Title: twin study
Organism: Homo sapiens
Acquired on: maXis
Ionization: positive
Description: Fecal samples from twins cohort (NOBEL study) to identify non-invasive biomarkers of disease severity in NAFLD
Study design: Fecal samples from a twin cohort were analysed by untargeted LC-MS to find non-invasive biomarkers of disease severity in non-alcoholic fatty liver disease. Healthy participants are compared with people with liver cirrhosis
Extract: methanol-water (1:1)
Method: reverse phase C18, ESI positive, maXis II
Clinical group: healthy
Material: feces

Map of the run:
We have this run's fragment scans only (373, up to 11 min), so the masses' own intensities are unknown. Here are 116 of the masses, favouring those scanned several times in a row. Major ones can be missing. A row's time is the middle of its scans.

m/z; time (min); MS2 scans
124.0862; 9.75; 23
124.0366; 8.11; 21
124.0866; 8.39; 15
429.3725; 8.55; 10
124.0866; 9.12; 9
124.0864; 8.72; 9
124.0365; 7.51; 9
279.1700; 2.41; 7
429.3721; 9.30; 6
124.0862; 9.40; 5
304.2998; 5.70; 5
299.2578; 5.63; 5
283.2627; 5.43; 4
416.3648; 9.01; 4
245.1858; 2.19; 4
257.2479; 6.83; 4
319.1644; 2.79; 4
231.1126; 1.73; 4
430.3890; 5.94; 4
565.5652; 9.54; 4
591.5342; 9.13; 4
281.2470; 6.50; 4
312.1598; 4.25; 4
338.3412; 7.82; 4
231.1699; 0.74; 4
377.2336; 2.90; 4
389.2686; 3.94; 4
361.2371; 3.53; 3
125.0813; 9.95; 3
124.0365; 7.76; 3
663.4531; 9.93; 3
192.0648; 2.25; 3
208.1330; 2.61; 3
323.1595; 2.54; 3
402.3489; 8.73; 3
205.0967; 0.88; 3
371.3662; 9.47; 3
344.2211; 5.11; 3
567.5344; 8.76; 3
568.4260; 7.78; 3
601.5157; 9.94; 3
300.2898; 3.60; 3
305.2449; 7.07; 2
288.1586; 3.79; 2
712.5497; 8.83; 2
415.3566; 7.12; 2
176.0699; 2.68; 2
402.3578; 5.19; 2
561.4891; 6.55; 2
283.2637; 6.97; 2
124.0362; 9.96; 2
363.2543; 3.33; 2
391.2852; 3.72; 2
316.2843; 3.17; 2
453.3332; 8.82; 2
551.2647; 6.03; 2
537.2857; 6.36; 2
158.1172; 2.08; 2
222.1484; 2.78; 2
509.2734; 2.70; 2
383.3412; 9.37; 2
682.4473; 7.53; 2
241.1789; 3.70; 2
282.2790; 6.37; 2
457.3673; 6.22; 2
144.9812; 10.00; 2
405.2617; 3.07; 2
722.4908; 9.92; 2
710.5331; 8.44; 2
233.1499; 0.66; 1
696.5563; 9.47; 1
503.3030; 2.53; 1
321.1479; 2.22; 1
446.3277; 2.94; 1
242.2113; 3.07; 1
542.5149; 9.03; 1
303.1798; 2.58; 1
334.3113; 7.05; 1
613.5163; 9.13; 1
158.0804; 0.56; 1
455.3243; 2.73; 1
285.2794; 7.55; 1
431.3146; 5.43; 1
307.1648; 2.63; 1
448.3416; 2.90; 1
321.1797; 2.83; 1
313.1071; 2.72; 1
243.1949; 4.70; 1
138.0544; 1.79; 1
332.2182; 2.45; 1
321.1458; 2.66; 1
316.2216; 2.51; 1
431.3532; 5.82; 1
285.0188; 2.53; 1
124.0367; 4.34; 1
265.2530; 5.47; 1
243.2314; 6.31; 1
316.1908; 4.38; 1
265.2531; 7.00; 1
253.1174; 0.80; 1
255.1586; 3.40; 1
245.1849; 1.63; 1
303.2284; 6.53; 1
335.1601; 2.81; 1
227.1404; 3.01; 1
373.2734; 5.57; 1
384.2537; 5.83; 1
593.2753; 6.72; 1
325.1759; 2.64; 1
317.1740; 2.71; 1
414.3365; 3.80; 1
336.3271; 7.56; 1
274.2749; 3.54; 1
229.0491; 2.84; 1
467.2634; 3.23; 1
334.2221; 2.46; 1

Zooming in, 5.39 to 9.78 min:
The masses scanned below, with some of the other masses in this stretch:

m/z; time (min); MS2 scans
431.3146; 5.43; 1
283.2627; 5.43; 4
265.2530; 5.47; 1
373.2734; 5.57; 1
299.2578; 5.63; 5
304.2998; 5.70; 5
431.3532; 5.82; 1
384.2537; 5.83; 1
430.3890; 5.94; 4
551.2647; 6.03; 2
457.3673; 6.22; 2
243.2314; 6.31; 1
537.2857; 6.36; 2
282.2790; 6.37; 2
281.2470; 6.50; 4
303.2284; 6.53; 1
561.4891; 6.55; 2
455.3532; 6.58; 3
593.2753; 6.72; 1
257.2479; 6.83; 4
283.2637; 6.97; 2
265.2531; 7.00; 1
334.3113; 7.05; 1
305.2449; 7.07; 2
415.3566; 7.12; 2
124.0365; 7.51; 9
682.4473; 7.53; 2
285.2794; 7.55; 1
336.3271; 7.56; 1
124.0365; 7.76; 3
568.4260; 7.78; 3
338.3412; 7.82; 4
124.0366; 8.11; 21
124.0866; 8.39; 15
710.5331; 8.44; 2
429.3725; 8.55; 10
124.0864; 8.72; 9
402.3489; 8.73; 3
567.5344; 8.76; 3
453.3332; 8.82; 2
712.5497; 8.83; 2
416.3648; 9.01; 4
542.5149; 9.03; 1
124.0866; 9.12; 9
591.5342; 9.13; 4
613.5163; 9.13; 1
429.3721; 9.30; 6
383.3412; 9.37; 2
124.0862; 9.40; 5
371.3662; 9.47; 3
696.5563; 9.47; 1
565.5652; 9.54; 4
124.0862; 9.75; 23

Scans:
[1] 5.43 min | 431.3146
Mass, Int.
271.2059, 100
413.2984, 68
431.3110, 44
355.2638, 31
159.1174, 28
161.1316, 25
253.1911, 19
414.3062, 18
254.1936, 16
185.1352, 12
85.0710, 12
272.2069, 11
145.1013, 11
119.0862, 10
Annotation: Composition C27H43O4+; not identified further. A better scan would help confirm this.

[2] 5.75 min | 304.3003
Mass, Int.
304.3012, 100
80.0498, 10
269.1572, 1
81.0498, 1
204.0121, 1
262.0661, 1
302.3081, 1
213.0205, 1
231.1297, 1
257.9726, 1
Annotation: Fragments with one fitting formula: 80.0498 C5H6N+. Ranked ion formulas (unconfirmed): C21H38N+ 0.29.

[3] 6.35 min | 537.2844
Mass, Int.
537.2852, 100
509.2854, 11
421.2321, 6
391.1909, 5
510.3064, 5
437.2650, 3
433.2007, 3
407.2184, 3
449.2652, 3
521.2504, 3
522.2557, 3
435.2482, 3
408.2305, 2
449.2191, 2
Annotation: Best ion formula, uncertain: C33H37N4O3+. A better scan would help confirm this. Estimated probability 0.73.
Fragment ions:
  537.2852 = C33H37N4O3+ (precursor)
  521.2504 = C32H33N4O3+ loss of CH4
  449.2191 = C30H29N2O2+ loss of C3H8N2O
  435.2482 = C26H33N3O3+•
  433.2007 = C28H25N4O+
  421.2321 = C25H31N3O3+•
  408.2305 = C29H30NO+
  407.2184 = C24H29N3O3+•
  391.1909 = C26H23N4+

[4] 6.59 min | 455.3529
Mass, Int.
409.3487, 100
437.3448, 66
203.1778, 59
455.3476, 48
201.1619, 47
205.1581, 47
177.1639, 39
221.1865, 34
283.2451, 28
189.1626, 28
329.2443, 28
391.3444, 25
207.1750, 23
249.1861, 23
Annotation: Composition C30H47O3+; not identified further.

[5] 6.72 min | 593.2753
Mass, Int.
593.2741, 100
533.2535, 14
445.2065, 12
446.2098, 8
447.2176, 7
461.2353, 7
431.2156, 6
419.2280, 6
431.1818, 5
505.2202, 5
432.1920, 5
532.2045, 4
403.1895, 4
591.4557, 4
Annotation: Best ion formula, uncertain: C35H37N4O5+. Estimated probability 0.59.
Fragment ions:
  593.2741 = C35H37N4O5+ (precursor)
  533.2535 = C33H33N4O3+ loss of C2H4O2
  505.2202 = C31H29N4O3+ loss of C4H8O2
  461.2353 = C32H31NO2+•
  447.2176 = C29H27N4O+
  446.2098 = C31H28NO2+
  431.1818 = C27H27O5+

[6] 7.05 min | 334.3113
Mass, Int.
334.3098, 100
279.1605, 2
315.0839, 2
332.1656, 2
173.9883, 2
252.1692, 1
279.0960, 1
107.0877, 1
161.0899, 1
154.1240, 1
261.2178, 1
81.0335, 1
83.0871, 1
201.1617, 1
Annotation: Best ion formula, uncertain: C22H40NO+. A better scan would help confirm this.

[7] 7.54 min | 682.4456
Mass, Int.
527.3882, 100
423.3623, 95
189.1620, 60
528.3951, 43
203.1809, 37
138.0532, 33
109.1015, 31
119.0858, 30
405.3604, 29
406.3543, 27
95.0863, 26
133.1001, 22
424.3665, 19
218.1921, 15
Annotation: Best ion formula, uncertain: C44H60NO5+. Estimated probability 0.58.
Fragment ions:
  528.3951 = C37H52O2+•
  527.3882 = C37H51O2+
  423.3623 = C30H47O+
  405.3604 = C26H47NO2+•
  189.1620 = C14H21+
  133.1001 = C10H13+
  119.0858 = C9H11+
  109.1015 = C8H13+
Structure candidates for C44H59NO5 [M+H]+, most likely first:
  33% 7-Epizucchini factor A, CC1(COC(=O)c2ccccc2)CCC2(C)CCC3(C)C4=C(CCC3(C)C2C1)C1(C)CCC(OC(=O)c2ccc(N)cc2)C(C)(C)C1CC4O
  67% not listed

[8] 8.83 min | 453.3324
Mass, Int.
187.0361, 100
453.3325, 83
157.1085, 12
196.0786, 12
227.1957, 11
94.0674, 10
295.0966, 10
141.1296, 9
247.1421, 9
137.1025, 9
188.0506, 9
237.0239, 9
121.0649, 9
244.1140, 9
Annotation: Best ion formula, uncertain: C30H45O3+. A better scan would help confirm this. Some main peaks are unassigned, so the spectrum may be mixed.

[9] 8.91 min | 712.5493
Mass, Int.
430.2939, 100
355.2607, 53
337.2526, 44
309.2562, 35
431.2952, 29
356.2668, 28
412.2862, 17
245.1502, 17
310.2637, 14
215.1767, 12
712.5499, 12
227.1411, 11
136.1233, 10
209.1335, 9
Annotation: C44H74NO6+; most likely C44H73NO6 as [M+H]+. No structure assigned. Estimated probability 0.86.
Fragment ions:
  712.5499 = C44H74NO6+ (precursor)
  430.2939 = C26H40NO4+
  355.2607 = C24H35O2+
  337.2526 = C24H33O+
  310.2637 = C23H34+•
  309.2562 = C23H33+
  227.1411 = C16H19O+
Structure candidates for C44H73NO6 [M+H]+, most likely first:
  16% CCCCCCCCC=CCCCCCCCC(=O)OC1CCC2(C)C(CCC3C2CC(=O)C2(C)C(C(C)CCC(=O)NCC(=O)O)CCC32)C1 (in silico)
  84% not listed

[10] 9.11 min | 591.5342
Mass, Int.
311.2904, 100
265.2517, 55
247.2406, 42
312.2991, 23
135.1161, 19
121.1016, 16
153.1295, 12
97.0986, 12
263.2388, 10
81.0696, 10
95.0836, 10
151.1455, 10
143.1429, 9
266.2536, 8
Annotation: Composition C38H71O4+; not identified further. A better scan would help confirm this. Estimated probability 0.93.
Fragment ions:
  265.2517 = C18H33O+
  247.2406 = C18H31+
  143.1429 = C9H19O+
  135.1161 = C10H15+
  121.1016 = C9H13+
  81.0696 = C6H9+

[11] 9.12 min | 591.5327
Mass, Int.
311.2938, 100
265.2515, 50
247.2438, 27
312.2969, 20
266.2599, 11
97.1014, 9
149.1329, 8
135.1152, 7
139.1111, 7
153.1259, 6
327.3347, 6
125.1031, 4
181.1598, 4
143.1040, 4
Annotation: Best ion formula, uncertain: C38H71O4+. A better scan would help confirm this. Estimated probability 0.89.
Fragment ions:
  311.2938 = C20H39O2+
  265.2515 = C18H33O+
  153.1259 = C10H17O+
  149.1329 = C11H17+
  139.1111 = C9H15O+
  97.1014 = C7H13+
Structure candidates for C38H70O4 [M+H]+, most likely first:
  22% Polyoxyethylene dioleate, CCCCCCCCC=CCCCCCCCC(=O)OCCOC(=O)CCCCCCCC=CCCCCCCCC
  13% 3-octadec-9-enoyloxyicos-11-enoic acid, CCCCCCCCC=CCCCCCCCC(=O)OC(CCCCCCCC=CCCCCCCCC)CC(=O)O
  5% 2-[(Z)-octadec-9-enoyl]oxyicos-12-enoic acid, CCCCCCCC=CCCCCCCCCCC(OC(=O)CCCCCCCC=CCCCCCCCC)C(=O)O
  5% 2-[(15Z,18Z)-tetracosa-15,18-dienoyl]oxytetradecanoic acid, CCCCCC=CCC=CCCCCCCCCCCCCCC(=O)OC(CCCCCCCCCCCC)C(=O)O
  4% 2-[(13Z,16Z)-docosa-13,16-dienoyl]oxyhexadecanoic acid, CCCCCC=CCC=CCCCCCCCCCCCC(=O)OC(CCCCCCCCCCCCCC)C(=O)O
  51% not listed

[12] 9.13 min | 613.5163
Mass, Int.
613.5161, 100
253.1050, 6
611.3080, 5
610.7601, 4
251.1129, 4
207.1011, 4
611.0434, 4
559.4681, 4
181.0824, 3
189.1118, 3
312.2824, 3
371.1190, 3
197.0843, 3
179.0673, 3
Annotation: Composition C38H70NaO4+; not identified further. This ion alone may not settle the call.

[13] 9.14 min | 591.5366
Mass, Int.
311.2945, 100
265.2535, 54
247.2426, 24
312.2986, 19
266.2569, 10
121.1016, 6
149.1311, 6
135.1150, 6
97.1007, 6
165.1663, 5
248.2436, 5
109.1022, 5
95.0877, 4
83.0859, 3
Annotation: Best ion formula, uncertain: C38H71O4+. A better scan would help confirm this. Estimated probability 0.81.
Fragment ions:
  311.2945 = C20H39O2+
  247.2426 = C18H31+
  149.1311 = C11H17+
  121.1016 = C9H13+
  97.1007 = C7H13+

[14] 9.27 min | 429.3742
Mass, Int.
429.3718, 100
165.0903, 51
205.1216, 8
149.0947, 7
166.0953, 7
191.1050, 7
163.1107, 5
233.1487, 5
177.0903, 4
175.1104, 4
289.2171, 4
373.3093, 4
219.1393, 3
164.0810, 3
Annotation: Best ion formula, uncertain: C29H49O2+. Estimated probability 0.57.
Fragment ions:
  429.3718 = C29H49O2+ (precursor)
  373.3093 = C25H41O2+ loss of C4H8
  205.1216 = C13H17O2+
  191.1050 = C12H15O2+
  177.0903 = C11H13O2+
  175.1104 = C12H15O+
  165.0903 = C10H13O2+
  163.1107 = C11H15O+
  149.0947 = C10H13O+

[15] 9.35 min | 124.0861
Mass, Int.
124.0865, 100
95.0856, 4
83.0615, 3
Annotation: Best ion formula, uncertain: C6H10N3+. A better scan would help confirm this.

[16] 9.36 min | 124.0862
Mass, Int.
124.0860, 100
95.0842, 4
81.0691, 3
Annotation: Best ion formula, uncertain: C6H10N3+.

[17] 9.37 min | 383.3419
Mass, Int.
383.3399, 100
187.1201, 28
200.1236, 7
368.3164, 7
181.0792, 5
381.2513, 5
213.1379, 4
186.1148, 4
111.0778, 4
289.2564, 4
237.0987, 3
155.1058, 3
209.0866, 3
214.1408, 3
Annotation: Best ion formula, uncertain: C26H43N2+. A better scan would help confirm this.

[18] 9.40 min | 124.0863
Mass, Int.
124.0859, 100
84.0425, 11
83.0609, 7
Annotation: Composition C6H10N3+; not identified further. A better scan would help confirm this.

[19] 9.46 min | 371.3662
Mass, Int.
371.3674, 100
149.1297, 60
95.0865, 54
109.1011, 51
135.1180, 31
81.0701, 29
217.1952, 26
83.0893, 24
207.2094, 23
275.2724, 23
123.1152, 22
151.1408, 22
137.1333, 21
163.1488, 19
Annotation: Composition C27H47+; not identified further. A better scan would help confirm this.

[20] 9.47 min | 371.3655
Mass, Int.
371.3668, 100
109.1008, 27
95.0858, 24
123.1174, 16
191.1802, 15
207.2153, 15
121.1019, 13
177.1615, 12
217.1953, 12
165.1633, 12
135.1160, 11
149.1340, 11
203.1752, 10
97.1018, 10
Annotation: Composition C27H47+; not identified further. A better scan would help confirm this.

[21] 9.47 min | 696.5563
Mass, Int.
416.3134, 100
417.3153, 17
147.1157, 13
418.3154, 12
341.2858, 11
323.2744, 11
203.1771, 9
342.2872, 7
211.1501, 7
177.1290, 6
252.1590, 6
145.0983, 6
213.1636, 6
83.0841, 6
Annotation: Best ion formula, uncertain: C44H74NO5+. A better scan would help confirm this. Estimated probability 0.77.
Fragment ions:
  416.3134 = C26H42NO3+
  252.1590 = C14H22NO3+
  213.1636 = C16H21+
  147.1157 = C11H15+
Structure candidates for C44H73NO5 [M+H]+, most likely first:
  16% CCCCCC=CCC=CCCCCCCCC(=O)OC1CCC2(C)C(CCC3C2CCC2(C)C(C(C)CCC(=O)NCC(=O)O)CCC32)C1
  84% not listed

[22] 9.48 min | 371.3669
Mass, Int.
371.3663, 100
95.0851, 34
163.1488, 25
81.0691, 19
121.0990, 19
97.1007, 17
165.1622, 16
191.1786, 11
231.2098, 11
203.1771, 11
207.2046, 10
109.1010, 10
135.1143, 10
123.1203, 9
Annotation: Composition C27H47+; not identified further. A better scan would help confirm this.

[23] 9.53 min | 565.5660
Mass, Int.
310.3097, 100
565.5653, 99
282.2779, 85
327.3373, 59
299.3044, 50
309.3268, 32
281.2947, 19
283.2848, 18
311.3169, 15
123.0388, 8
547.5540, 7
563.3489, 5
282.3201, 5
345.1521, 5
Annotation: Likely N-[2-(hexadecanoylamino)ethyl]octadecanamide, CCCCCCCCCCCCCCCCCC(=O)NCCNC(=O)CCCCCCCCCCCCCCC or a close isomer (C36H72N2O2, [M+H]+). Estimated probability 0.71.
Fragment ions:
  565.5653 = C36H73N2O2+ (precursor)
  547.5540 = C36H71N2O+ loss of H2O
  327.3373 = C20H43N2O+
  310.3097 = C20H40NO+
  309.3268 = C20H41N2+
  299.3044 = C18H39N2O+
  282.2779 = C18H36NO+
  281.2947 = C18H37N2+

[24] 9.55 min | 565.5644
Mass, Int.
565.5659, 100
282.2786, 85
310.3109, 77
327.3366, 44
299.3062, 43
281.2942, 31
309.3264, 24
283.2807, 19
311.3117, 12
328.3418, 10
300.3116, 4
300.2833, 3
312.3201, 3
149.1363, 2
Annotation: Likely N-[2-(hexadecanoylamino)ethyl]octadecanamide, CCCCCCCCCCCCCCCCCC(=O)NCCNC(=O)CCCCCCCCCCCCCCC or a close isomer (C36H72N2O2, [M+H]+). Estimated probability 0.73.
Fragment ions:
  565.5659 = C36H73N2O2+ (precursor)
  327.3366 = C20H43N2O+
  310.3109 = C20H40NO+
  309.3264 = C20H41N2+
  299.3062 = C18H39N2O+
  282.2786 = C18H36NO+
  281.2942 = C18H37N2+

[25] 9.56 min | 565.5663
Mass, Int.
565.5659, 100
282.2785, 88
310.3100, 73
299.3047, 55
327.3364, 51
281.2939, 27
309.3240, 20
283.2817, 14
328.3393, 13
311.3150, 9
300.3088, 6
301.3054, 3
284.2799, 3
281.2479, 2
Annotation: Likely N-[2-(hexadecanoylamino)ethyl]octadecanamide, CCCCCCCCCCCCCCCCCC(=O)NCCNC(=O)CCCCCCCCCCCCCCC or a close isomer (C36H72N2O2, [M+H]+). Estimated probability 0.73.
Fragment ions:
  565.5659 = C36H73N2O2+ (precursor)
  327.3364 = C20H43N2O+
  310.3100 = C20H40NO+
  309.3240 = C20H41N2+
  299.3047 = C18H39N2O+
  282.2785 = C18H36NO+
  281.2939 = C18H37N2+

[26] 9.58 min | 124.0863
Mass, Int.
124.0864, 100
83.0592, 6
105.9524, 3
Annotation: Composition C6H10N3+; not identified further. A better scan would help confirm this. Estimated probability 0.93.
Fragment ions:
  124.0864 = C6H10N3+ (precursor)
  83.0592 = C4H7N2+ loss of C2H3N

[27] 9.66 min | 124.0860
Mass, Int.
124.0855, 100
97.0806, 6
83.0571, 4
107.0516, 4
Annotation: Composition C6H10N3+; not identified further. A better scan would help confirm this.

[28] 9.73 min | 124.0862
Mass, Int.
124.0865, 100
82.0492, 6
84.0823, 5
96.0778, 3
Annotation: Composition C6H10N3+; not identified further. A better scan would help confirm this.

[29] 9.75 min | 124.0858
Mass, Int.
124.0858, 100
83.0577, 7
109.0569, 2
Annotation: Composition C6H10N3+; not identified further. A better scan would help confirm this.

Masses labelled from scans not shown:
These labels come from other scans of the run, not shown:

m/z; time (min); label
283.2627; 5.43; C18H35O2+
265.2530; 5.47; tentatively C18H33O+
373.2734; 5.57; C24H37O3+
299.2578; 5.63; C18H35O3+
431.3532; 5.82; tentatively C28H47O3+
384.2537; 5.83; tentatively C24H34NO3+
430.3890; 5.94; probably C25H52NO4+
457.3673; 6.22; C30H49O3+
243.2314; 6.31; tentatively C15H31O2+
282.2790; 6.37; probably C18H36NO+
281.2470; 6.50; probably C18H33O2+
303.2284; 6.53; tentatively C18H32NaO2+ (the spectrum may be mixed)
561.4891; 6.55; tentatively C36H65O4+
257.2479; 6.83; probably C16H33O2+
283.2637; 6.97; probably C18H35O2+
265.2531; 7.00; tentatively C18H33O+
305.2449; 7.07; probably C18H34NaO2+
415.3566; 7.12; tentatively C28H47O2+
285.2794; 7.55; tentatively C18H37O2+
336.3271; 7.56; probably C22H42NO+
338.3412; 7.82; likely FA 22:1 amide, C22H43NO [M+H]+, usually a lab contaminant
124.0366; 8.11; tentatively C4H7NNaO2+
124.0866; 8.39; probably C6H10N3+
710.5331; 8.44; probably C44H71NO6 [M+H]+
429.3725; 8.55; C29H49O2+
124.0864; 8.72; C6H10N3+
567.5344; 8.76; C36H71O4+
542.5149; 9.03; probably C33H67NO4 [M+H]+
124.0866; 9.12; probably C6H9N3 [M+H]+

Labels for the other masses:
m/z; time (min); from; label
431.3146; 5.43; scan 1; probably C27H43O4+
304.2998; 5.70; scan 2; not assigned
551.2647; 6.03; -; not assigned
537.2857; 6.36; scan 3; tentatively C33H37N4O3+
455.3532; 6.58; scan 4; probably C30H47O3+
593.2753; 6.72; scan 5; tentatively C35H37N4O5+
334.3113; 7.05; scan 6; tentatively C22H40NO+
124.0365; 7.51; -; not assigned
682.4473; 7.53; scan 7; tentatively C44H60NO5+
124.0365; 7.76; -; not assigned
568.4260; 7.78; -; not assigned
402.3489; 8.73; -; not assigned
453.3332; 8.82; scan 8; tentatively C30H45O3+ (the spectrum may be mixed)
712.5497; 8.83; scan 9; probably C44H73NO6 [M+H]+
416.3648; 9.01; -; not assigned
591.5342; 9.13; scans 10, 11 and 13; probably C38H71O4+
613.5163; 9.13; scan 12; probably C38H70NaO4+
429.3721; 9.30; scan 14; tentatively C29H49O2+
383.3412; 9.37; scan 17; tentatively C26H43N2+
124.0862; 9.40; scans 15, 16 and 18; tentatively C6H10N3+
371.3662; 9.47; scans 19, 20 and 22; probably C27H47+
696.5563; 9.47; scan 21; tentatively C44H74NO5+
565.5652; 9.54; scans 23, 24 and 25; likely N-[2-(hexadecanoylamino)ethyl]octadecanamide or an isomer, C36H72N2O2 [M+H]+, usually a lab contaminant
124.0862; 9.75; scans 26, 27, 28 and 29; probably C6H10N3+